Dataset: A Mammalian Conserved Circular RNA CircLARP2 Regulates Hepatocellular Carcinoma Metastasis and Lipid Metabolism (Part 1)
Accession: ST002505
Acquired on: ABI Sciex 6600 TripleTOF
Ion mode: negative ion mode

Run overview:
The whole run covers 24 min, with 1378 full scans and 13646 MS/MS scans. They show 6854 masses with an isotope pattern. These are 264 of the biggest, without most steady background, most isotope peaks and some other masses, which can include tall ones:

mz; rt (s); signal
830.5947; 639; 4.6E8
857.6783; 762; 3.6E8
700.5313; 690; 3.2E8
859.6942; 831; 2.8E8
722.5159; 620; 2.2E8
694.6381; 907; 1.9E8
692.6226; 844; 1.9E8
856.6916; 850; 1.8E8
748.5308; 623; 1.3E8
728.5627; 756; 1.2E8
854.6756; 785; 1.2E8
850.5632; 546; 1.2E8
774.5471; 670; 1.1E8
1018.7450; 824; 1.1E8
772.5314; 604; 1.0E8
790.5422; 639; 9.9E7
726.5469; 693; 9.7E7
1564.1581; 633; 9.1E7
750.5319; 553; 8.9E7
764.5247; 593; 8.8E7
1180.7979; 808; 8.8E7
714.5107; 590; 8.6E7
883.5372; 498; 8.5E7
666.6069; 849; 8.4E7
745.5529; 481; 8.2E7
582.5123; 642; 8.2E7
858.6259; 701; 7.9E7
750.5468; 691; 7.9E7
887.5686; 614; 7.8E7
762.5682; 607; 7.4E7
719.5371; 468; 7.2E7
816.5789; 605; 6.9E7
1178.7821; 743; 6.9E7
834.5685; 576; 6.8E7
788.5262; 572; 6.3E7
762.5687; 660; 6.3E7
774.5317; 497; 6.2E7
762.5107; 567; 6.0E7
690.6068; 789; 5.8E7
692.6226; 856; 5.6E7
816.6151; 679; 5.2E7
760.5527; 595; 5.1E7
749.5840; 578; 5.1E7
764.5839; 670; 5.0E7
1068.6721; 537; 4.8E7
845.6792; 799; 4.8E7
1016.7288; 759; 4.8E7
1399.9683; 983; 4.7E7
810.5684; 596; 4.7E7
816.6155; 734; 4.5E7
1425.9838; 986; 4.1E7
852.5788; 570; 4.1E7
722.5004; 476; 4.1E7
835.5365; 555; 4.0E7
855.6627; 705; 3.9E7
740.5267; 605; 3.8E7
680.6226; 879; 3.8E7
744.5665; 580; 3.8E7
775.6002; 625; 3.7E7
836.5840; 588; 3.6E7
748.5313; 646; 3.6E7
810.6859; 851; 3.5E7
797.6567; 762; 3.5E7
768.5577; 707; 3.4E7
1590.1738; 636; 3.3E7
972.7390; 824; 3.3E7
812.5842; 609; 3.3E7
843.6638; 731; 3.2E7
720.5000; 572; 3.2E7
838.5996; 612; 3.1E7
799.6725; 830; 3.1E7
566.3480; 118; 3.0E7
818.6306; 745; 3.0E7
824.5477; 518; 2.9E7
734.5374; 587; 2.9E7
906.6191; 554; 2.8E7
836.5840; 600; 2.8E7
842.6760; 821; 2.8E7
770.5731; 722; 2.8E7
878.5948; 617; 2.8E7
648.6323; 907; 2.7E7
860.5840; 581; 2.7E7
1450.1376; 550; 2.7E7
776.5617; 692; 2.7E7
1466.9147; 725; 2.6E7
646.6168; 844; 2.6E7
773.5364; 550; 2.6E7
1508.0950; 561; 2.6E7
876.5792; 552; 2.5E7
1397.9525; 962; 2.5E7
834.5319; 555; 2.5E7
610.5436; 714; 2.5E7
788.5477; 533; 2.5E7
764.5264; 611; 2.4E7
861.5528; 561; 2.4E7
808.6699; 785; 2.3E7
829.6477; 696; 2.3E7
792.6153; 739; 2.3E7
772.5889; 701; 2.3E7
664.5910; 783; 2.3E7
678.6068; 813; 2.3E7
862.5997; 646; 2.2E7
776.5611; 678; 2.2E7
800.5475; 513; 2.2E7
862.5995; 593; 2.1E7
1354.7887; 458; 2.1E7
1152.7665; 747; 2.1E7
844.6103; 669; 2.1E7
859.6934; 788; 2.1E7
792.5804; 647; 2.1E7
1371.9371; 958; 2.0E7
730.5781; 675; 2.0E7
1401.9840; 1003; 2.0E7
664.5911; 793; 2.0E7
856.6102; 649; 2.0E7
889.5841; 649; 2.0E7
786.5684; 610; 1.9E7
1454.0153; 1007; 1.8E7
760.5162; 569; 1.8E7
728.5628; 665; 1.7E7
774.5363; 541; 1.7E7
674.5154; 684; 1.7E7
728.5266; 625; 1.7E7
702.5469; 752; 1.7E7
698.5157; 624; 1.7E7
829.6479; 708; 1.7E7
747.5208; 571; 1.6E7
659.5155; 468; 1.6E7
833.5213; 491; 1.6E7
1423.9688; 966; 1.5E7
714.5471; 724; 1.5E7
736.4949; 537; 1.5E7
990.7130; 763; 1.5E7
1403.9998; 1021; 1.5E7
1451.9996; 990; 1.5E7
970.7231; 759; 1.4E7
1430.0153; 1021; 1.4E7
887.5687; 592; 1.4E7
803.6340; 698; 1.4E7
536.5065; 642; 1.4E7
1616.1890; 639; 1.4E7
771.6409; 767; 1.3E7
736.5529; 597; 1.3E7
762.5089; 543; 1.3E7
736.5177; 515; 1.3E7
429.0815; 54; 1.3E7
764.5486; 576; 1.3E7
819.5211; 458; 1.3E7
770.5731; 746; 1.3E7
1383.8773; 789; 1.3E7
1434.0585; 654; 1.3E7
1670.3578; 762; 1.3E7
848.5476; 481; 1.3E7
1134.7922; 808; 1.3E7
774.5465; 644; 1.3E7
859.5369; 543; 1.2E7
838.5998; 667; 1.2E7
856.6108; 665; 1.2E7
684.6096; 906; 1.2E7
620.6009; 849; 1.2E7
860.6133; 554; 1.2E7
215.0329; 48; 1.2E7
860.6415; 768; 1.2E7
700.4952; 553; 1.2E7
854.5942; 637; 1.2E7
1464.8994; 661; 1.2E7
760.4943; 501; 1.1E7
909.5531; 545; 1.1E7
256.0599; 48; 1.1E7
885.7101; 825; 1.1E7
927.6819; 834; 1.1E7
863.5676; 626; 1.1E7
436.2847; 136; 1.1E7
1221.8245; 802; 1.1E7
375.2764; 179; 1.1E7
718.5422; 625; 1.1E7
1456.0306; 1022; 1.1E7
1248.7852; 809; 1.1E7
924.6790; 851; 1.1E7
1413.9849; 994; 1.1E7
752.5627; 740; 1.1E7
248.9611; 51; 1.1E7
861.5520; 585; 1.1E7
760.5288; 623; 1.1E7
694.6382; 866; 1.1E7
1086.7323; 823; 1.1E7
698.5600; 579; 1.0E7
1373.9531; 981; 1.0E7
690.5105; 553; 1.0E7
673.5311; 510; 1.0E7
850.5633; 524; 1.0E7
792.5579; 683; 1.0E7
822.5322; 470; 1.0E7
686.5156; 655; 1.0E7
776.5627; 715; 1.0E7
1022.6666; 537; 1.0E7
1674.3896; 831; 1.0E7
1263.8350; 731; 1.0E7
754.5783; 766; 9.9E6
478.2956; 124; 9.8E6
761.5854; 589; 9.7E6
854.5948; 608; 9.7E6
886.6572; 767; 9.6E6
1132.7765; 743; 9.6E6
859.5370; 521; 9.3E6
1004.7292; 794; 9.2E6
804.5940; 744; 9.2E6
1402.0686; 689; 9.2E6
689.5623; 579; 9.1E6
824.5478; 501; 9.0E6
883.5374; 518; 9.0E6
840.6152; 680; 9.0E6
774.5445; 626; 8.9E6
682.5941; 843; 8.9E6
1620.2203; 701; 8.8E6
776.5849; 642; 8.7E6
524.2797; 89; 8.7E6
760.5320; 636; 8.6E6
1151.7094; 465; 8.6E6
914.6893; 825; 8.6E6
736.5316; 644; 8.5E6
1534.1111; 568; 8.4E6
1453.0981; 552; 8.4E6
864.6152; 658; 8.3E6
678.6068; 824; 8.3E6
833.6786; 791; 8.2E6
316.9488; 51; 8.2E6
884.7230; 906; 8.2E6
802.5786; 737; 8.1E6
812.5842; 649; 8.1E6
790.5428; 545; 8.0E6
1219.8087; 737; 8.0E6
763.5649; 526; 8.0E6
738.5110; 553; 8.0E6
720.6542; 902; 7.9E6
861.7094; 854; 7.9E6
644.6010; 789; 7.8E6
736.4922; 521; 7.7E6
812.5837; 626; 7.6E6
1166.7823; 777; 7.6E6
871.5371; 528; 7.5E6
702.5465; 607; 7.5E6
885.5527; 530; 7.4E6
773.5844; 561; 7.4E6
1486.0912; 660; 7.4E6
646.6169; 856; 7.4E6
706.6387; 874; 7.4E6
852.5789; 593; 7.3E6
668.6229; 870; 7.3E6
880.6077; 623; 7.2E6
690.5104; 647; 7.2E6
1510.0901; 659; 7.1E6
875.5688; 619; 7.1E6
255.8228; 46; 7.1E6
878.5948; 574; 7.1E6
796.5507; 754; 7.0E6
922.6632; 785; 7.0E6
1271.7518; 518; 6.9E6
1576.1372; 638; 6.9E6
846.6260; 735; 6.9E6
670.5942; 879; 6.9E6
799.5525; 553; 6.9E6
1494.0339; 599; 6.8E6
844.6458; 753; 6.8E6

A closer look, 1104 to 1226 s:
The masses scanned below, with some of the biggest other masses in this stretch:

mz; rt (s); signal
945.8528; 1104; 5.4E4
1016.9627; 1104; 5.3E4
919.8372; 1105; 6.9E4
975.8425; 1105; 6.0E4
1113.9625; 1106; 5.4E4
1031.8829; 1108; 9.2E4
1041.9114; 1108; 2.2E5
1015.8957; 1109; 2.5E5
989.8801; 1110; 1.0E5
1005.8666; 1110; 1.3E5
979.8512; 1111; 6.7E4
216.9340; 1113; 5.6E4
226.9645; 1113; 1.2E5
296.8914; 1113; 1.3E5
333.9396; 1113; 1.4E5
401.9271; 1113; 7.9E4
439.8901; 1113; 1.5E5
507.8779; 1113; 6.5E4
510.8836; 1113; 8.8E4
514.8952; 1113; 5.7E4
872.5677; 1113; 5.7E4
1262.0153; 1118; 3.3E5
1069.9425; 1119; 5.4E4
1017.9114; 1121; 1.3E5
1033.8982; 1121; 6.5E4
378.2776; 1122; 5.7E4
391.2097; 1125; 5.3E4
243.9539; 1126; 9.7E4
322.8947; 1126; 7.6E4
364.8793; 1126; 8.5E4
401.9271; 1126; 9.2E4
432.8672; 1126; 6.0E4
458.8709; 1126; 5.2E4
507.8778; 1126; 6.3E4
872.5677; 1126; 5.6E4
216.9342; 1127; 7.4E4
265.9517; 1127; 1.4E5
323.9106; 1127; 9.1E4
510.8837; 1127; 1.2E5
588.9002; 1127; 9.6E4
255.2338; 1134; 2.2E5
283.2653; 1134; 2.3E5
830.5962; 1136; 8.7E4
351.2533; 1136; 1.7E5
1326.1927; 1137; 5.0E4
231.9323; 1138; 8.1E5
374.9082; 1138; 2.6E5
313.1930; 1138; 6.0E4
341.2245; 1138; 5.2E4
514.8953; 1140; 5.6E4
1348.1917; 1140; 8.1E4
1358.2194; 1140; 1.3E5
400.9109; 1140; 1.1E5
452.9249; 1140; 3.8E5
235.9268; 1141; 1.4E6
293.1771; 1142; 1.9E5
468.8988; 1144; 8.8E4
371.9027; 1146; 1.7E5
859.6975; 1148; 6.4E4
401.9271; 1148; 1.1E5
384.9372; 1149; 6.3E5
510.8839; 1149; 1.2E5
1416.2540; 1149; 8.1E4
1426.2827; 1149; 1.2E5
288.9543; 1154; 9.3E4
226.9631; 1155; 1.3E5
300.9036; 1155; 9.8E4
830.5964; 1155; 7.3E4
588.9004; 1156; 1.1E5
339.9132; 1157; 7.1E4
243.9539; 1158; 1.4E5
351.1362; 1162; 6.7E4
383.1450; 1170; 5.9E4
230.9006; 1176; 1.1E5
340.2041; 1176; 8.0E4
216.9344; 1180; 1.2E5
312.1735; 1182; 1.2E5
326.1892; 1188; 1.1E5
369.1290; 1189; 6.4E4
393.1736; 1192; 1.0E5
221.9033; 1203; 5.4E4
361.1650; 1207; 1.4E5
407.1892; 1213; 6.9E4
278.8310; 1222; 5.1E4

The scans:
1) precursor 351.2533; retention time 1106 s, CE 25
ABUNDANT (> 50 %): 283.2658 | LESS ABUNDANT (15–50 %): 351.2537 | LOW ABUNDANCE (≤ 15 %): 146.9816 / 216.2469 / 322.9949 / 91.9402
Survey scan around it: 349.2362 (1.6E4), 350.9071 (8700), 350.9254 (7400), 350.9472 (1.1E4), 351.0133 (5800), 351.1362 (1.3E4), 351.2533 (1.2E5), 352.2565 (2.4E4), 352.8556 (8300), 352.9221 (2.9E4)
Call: Best ion formula, uncertain: C19H36NaO4-. This ion alone may not settle the call.
Assigned peaks: 283.2658 C18H35O2- (loss of CHNaO2) | 351.2537 C19H36NaO4- (precursor)

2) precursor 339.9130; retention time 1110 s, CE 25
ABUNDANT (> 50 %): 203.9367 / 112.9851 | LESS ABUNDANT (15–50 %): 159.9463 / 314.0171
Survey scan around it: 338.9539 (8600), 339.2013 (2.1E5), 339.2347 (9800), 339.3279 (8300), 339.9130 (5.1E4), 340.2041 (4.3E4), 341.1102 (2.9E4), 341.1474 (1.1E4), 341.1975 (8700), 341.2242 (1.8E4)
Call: Reads as inorganic or metal-containing ion.

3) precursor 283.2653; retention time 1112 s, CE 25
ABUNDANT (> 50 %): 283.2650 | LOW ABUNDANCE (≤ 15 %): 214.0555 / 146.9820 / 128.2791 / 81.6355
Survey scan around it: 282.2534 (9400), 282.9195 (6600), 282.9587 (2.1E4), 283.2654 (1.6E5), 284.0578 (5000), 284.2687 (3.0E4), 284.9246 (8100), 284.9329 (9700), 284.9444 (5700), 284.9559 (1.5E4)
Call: Ion formula C18H35O2-; adduct and structure open. This scan alone may not settle the call.

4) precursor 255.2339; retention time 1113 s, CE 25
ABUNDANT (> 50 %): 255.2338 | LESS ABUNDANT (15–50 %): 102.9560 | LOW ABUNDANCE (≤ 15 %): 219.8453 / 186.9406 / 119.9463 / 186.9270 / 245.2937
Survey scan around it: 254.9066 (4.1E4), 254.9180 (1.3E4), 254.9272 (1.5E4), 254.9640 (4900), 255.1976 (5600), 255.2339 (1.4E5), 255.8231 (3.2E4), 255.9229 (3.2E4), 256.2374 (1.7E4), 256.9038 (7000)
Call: Ion formula C16H31O2-; adduct and structure open.

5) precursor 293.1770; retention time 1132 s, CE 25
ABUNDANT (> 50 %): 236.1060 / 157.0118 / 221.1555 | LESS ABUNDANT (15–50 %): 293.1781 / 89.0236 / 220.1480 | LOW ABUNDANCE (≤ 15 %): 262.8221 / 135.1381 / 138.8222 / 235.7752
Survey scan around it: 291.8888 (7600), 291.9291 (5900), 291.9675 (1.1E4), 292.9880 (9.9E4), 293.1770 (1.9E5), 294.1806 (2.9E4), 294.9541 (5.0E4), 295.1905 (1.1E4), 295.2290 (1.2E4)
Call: Ion C17H25O4-, likely [M-H]- of C17H26O4; structure open.
Assigned peaks: 220.1480 C14H20O2-• | 221.1555 C14H21O2- (loss of C3H4O2) | 236.1060 C13H16O4-• | 293.1781 C17H25O4- (precursor)

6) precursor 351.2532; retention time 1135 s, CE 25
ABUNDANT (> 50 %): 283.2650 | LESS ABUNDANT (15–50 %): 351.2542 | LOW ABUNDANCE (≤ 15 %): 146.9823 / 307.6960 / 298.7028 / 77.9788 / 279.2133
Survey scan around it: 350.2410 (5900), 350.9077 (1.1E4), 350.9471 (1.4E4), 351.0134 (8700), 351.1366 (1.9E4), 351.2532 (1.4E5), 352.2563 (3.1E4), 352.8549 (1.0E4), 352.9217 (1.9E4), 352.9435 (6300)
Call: Best ion formula, uncertain: C19H36NaO4-. This ion alone may not settle the call.
Assigned peaks: 283.2650 C18H35O2- (loss of CHNaO2) | 351.2542 C19H36NaO4- (precursor)

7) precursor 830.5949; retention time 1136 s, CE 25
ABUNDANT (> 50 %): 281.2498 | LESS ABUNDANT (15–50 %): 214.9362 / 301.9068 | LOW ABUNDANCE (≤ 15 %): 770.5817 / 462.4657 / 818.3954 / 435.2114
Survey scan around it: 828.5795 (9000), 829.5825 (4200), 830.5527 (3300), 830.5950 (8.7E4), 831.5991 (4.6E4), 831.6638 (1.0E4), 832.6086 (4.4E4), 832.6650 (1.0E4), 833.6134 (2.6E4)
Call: Probably PC 36:2, C44H84NO8P, as [M+HCOO]-.
Assigned peaks: 281.2498 C18H33O2- | 435.2114 C27H32O3P-

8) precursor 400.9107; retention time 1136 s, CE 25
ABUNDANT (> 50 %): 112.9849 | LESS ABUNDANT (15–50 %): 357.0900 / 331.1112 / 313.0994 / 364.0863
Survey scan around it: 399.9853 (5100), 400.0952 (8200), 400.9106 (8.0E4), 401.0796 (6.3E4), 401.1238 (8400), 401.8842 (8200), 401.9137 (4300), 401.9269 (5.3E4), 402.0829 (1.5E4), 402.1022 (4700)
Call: Reads as inorganic or metal-containing ion. This scan alone may not settle the call.

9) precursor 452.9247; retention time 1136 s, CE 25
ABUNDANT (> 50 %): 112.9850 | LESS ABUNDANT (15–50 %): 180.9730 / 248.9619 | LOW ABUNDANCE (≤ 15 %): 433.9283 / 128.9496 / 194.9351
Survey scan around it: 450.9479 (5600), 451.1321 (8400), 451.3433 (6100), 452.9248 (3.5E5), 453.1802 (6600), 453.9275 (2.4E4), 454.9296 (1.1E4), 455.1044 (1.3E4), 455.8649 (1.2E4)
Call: Reads as inorganic or metal-containing ion.

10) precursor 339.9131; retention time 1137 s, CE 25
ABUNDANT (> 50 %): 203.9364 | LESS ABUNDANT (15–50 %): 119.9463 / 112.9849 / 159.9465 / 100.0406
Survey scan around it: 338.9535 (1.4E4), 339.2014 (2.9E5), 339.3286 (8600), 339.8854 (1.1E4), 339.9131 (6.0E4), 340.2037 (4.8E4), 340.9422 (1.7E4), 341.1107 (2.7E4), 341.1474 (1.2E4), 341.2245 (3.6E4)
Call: Reads as inorganic or metal-containing ion.

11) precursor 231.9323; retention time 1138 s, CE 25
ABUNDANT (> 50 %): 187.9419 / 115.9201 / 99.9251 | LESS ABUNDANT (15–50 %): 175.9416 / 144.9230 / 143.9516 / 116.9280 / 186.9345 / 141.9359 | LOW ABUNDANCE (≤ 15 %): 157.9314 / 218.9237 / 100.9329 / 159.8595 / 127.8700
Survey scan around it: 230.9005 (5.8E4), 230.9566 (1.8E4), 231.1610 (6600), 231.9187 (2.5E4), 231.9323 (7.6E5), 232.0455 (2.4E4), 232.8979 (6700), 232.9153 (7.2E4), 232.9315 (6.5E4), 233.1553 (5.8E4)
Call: Reads as inorganic or metal-containing ion.

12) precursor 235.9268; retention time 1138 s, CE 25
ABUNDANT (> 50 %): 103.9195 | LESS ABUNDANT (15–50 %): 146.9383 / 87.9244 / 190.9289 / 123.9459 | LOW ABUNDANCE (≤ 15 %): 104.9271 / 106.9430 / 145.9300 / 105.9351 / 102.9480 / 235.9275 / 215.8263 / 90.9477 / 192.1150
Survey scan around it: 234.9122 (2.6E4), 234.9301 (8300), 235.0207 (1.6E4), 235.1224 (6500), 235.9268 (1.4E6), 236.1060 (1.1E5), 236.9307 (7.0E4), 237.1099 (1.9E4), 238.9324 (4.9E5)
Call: Reads as inorganic or metal-containing ion.

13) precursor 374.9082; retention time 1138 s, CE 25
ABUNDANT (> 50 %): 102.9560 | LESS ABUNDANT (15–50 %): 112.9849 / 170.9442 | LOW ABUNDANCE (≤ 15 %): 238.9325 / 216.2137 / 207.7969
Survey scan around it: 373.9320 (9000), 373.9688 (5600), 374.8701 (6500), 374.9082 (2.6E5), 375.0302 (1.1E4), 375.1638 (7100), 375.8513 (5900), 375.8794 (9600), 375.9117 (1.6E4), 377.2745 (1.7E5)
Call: Reads as salt cluster ion (C5H5O10ClNa5-).

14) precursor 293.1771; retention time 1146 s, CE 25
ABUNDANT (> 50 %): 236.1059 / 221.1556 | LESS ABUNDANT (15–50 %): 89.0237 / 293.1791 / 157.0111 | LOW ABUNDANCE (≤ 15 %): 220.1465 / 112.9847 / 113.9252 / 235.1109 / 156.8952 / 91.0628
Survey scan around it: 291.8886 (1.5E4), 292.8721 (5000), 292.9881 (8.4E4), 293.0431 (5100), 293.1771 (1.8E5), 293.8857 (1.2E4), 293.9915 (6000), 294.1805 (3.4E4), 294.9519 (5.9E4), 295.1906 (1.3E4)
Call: Ion C17H25O4-, likely [M-H]- of C17H26O4; structure open.
Assigned peaks: 221.1556 C14H21O2- (loss of C3H4O2) | 236.1059 C13H16O4-• | 293.1791 C17H25O4- (precursor)

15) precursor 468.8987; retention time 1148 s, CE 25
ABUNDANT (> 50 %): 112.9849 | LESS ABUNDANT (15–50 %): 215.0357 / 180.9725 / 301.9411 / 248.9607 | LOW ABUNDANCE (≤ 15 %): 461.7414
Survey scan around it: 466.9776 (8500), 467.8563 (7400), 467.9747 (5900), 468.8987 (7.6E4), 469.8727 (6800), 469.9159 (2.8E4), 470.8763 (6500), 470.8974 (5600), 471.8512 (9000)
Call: Reads as salt cluster ion (C7H3O10F6Na3K-).

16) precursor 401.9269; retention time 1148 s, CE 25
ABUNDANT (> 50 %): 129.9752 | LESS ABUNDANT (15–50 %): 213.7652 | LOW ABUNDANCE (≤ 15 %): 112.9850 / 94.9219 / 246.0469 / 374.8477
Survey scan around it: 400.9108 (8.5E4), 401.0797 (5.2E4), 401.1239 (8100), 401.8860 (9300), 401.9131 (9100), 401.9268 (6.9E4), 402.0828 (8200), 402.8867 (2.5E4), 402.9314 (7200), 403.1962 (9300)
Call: Reads as inorganic or metal-containing ion.

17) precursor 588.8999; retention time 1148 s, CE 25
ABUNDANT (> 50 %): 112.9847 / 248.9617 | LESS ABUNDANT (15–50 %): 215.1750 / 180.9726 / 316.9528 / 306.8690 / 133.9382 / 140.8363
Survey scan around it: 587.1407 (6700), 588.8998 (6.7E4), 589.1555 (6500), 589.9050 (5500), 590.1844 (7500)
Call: Reads as inorganic or metal-containing ion.

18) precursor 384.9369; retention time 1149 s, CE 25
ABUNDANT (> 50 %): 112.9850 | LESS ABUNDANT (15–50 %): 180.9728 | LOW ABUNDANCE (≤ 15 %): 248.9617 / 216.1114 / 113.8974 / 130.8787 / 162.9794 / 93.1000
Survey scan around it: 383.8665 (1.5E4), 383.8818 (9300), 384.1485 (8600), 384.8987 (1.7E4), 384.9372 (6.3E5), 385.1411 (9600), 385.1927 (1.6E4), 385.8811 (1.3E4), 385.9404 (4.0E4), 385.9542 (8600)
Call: Reads as salt cluster ion (C6O6F9Na2-).

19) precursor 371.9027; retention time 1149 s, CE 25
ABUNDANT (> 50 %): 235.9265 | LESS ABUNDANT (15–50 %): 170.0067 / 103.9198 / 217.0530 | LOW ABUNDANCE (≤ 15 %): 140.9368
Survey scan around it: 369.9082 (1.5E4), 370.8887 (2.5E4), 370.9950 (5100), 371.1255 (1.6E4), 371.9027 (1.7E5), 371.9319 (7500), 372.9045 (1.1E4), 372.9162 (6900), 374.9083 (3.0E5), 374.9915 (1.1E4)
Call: Reads as inorganic or metal-containing ion.

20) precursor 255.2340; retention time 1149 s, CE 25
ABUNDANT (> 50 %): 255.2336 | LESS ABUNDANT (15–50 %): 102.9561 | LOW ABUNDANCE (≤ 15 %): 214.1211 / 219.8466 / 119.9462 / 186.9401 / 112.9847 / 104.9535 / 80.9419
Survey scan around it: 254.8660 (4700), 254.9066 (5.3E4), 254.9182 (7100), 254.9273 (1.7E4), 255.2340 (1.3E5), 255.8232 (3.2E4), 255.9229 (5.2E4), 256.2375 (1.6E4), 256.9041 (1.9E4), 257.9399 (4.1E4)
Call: Ion formula C16H31O2-; adduct and structure open.

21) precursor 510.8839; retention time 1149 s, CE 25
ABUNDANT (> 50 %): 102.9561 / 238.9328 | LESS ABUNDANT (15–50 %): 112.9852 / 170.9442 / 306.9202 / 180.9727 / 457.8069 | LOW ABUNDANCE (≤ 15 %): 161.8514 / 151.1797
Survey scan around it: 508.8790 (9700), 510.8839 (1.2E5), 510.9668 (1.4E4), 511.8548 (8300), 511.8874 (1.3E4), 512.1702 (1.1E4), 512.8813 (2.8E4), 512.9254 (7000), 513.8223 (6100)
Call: Reads as inorganic or metal-containing ion.

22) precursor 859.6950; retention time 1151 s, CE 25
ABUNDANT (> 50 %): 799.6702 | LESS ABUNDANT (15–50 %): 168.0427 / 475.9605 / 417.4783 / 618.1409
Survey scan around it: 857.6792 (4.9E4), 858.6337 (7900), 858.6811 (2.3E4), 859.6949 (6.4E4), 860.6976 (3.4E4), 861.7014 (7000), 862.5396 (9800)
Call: Level 3: SM 42:1;O2 | C47H95N2O6P | [M+HCOO]-.
Assigned peaks: 168.0427 C4H11NO4P- | 799.6702 C46H92N2O6P- (loss of C2H4O2)

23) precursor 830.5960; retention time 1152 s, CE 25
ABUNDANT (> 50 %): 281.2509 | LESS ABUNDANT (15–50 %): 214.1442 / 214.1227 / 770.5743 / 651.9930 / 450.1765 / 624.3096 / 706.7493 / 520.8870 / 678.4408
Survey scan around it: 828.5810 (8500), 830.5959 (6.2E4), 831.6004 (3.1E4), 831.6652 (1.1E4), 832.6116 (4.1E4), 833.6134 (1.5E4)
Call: Level 3: PC 18:1_18:1 | C44H84NO8P | [M+HCOO]-.
Assigned peaks: 214.1227 C7H21NO4P- | 770.5743 C43H81NO8P- (loss of C2H4O2)

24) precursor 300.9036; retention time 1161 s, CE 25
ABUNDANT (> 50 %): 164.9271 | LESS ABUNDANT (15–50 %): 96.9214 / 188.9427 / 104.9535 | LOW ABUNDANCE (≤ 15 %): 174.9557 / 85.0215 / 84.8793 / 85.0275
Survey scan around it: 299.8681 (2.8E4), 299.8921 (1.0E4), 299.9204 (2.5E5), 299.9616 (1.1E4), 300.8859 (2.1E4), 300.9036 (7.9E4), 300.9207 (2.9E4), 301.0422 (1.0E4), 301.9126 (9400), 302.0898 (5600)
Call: Reads as inorganic or metal-containing ion.

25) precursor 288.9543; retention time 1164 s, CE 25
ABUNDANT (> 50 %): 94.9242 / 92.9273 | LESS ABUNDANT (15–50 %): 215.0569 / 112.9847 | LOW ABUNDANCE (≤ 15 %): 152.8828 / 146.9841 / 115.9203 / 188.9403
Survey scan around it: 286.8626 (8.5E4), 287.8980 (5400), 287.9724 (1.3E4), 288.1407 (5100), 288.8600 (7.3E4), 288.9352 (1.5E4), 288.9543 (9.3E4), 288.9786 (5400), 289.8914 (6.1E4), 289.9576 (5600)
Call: Reads as inorganic or metal-containing ion. The spectrum may be mixed.

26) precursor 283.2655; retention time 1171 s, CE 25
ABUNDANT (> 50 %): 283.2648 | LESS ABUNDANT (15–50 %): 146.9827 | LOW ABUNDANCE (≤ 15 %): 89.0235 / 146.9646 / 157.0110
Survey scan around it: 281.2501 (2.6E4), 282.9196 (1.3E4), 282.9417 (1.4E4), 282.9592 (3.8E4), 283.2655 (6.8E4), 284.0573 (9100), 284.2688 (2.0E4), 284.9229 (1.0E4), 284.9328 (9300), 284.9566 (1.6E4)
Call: Best ion formula, uncertain: C18H35O2-.

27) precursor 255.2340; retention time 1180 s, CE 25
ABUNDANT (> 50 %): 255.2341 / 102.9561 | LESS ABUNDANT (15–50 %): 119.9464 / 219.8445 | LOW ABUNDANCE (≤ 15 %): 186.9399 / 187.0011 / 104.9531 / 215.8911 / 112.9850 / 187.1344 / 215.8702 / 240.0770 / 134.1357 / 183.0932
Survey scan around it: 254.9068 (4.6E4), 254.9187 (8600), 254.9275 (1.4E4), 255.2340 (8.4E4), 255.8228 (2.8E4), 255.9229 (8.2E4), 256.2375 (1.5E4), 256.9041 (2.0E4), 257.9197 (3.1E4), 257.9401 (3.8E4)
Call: Ion formula C16H31O2-; adduct and structure open. Much of the strong signal is not assigned to this ion.

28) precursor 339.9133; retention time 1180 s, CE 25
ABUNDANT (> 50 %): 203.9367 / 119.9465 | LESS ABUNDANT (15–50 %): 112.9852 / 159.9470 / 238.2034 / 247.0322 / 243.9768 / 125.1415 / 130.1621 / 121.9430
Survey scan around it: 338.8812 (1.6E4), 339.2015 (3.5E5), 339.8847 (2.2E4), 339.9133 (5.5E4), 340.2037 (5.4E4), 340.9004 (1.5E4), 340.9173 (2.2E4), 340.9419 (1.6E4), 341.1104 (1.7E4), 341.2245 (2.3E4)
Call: Reads as inorganic or metal-containing ion. The spectrum may be mixed.

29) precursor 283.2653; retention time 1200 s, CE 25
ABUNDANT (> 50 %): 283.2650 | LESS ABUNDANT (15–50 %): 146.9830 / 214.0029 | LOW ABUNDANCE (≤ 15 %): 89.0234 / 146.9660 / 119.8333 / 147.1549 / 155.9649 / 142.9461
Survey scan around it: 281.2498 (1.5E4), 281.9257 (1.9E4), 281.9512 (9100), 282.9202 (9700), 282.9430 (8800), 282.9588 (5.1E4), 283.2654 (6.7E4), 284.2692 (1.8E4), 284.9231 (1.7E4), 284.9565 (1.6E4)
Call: Best ion formula, uncertain: C18H35O2-. This scan alone may not settle the call. The spectrum may be mixed.

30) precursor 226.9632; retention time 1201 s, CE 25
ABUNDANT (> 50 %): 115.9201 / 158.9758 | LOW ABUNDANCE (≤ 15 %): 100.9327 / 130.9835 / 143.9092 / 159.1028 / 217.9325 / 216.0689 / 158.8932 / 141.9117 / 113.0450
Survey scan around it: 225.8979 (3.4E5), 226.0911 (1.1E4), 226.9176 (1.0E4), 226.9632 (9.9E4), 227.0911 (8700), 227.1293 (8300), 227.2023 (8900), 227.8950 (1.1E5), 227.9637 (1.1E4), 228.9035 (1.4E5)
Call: Reads as inorganic or metal-containing ion.

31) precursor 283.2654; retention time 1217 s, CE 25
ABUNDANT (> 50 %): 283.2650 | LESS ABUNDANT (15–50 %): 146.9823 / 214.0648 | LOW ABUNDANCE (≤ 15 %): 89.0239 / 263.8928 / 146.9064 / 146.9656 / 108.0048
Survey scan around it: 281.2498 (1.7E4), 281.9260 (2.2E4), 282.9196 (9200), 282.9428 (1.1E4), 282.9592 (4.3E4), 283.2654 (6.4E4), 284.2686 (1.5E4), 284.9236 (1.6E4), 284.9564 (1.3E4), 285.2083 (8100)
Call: Best ion formula, uncertain: C18H35O2-. This scan alone may not settle the call.

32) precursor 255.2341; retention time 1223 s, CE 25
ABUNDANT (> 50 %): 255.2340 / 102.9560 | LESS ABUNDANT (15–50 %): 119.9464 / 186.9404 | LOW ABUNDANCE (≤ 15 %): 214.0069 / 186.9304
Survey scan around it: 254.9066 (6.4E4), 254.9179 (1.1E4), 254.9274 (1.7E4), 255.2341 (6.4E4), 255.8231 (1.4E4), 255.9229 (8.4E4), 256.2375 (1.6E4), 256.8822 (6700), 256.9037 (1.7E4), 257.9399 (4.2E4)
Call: Ion formula C16H31O2-; adduct and structure open. Much of the strong signal is not assigned to this ion. The spectrum may be mixed.

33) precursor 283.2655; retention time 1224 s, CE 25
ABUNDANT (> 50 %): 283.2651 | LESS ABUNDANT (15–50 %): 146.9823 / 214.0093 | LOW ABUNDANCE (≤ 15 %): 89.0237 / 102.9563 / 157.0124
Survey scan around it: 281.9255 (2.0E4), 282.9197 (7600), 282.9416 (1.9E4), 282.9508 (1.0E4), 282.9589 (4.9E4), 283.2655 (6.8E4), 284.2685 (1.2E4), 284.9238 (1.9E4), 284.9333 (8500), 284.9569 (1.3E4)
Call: Best ion formula, uncertain: C18H35O2-. The spectrum may be mixed.

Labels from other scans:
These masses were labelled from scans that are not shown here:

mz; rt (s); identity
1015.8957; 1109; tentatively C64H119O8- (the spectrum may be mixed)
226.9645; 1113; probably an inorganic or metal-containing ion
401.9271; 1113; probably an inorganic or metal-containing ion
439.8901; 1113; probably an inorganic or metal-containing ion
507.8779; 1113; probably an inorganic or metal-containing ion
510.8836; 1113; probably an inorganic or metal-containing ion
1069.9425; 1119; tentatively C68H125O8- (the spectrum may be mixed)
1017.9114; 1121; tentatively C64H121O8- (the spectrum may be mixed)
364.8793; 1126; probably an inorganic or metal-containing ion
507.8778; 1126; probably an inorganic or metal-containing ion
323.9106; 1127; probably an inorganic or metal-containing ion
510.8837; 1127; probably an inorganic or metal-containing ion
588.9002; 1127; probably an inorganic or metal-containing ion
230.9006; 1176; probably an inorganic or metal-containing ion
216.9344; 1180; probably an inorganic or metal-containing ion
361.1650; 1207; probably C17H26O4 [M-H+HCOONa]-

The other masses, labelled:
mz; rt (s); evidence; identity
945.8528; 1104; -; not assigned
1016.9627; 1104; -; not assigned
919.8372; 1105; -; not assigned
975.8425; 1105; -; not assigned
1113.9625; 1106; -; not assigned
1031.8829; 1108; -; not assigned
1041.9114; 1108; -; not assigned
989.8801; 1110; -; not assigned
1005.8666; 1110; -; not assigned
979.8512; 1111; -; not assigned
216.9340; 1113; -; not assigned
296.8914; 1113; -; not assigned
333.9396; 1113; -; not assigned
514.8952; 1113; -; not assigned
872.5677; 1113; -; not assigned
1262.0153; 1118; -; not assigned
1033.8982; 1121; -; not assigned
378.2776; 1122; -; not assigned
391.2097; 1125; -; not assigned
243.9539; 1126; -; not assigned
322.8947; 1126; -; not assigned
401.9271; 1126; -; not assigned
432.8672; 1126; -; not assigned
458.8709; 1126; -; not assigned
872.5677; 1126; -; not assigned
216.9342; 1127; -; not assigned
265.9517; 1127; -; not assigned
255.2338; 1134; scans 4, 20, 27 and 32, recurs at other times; probably C16H31O2- (perhaps background, or a peak's tail)
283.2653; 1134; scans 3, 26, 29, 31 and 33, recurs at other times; probably C18H35O2- (perhaps background, or a peak's tail)
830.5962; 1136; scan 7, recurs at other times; likely PC 36:2, C44H84NO8P [M+HCOO]- (perhaps background, or a peak's tail)
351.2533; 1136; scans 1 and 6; tentatively C19H36NaO4-
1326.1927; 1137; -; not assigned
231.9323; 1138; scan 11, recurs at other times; probably an inorganic or metal-containing ion (perhaps background, or a peak's tail)
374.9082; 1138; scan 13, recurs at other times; probably a salt cluster ion (perhaps background, or a peak's tail)
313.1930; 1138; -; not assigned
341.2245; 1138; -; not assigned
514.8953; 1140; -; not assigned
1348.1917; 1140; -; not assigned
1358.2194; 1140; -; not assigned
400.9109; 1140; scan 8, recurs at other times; probably an inorganic or metal-containing ion (perhaps background, or a peak's tail)
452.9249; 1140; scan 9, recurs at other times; probably an inorganic or metal-containing ion (perhaps background, or a peak's tail)
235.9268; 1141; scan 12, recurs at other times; probably an inorganic or metal-containing ion (perhaps background, or a peak's tail)
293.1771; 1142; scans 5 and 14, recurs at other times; probably C17H26O4 [M-H]- (perhaps background, or a peak's tail)
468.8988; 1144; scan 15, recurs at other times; probably a salt cluster ion (perhaps background, or a peak's tail)
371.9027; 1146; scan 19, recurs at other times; probably an inorganic or metal-containing ion (perhaps background, or a peak's tail)
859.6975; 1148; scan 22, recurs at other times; SM 42:1;O2, C47H95N2O6P [M+HCOO]- (perhaps background, or a peak's tail)
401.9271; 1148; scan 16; probably an inorganic or metal-containing ion
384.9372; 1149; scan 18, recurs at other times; probably a salt cluster ion (perhaps background, or a peak's tail)
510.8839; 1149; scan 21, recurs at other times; probably an inorganic or metal-containing ion (perhaps background, or a peak's tail)
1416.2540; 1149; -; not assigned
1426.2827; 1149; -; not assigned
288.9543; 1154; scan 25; probably an inorganic or metal-containing ion
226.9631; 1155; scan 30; probably an inorganic or metal-containing ion
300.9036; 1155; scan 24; probably an inorganic or metal-containing ion
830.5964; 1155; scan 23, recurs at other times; PC 18:1_18:1, C44H84NO8P [M+HCOO]- (perhaps background, or a peak's tail)
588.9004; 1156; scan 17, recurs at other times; probably an inorganic or metal-containing ion (perhaps background, or a peak's tail)
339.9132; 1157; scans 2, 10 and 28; probably an inorganic or metal-containing ion
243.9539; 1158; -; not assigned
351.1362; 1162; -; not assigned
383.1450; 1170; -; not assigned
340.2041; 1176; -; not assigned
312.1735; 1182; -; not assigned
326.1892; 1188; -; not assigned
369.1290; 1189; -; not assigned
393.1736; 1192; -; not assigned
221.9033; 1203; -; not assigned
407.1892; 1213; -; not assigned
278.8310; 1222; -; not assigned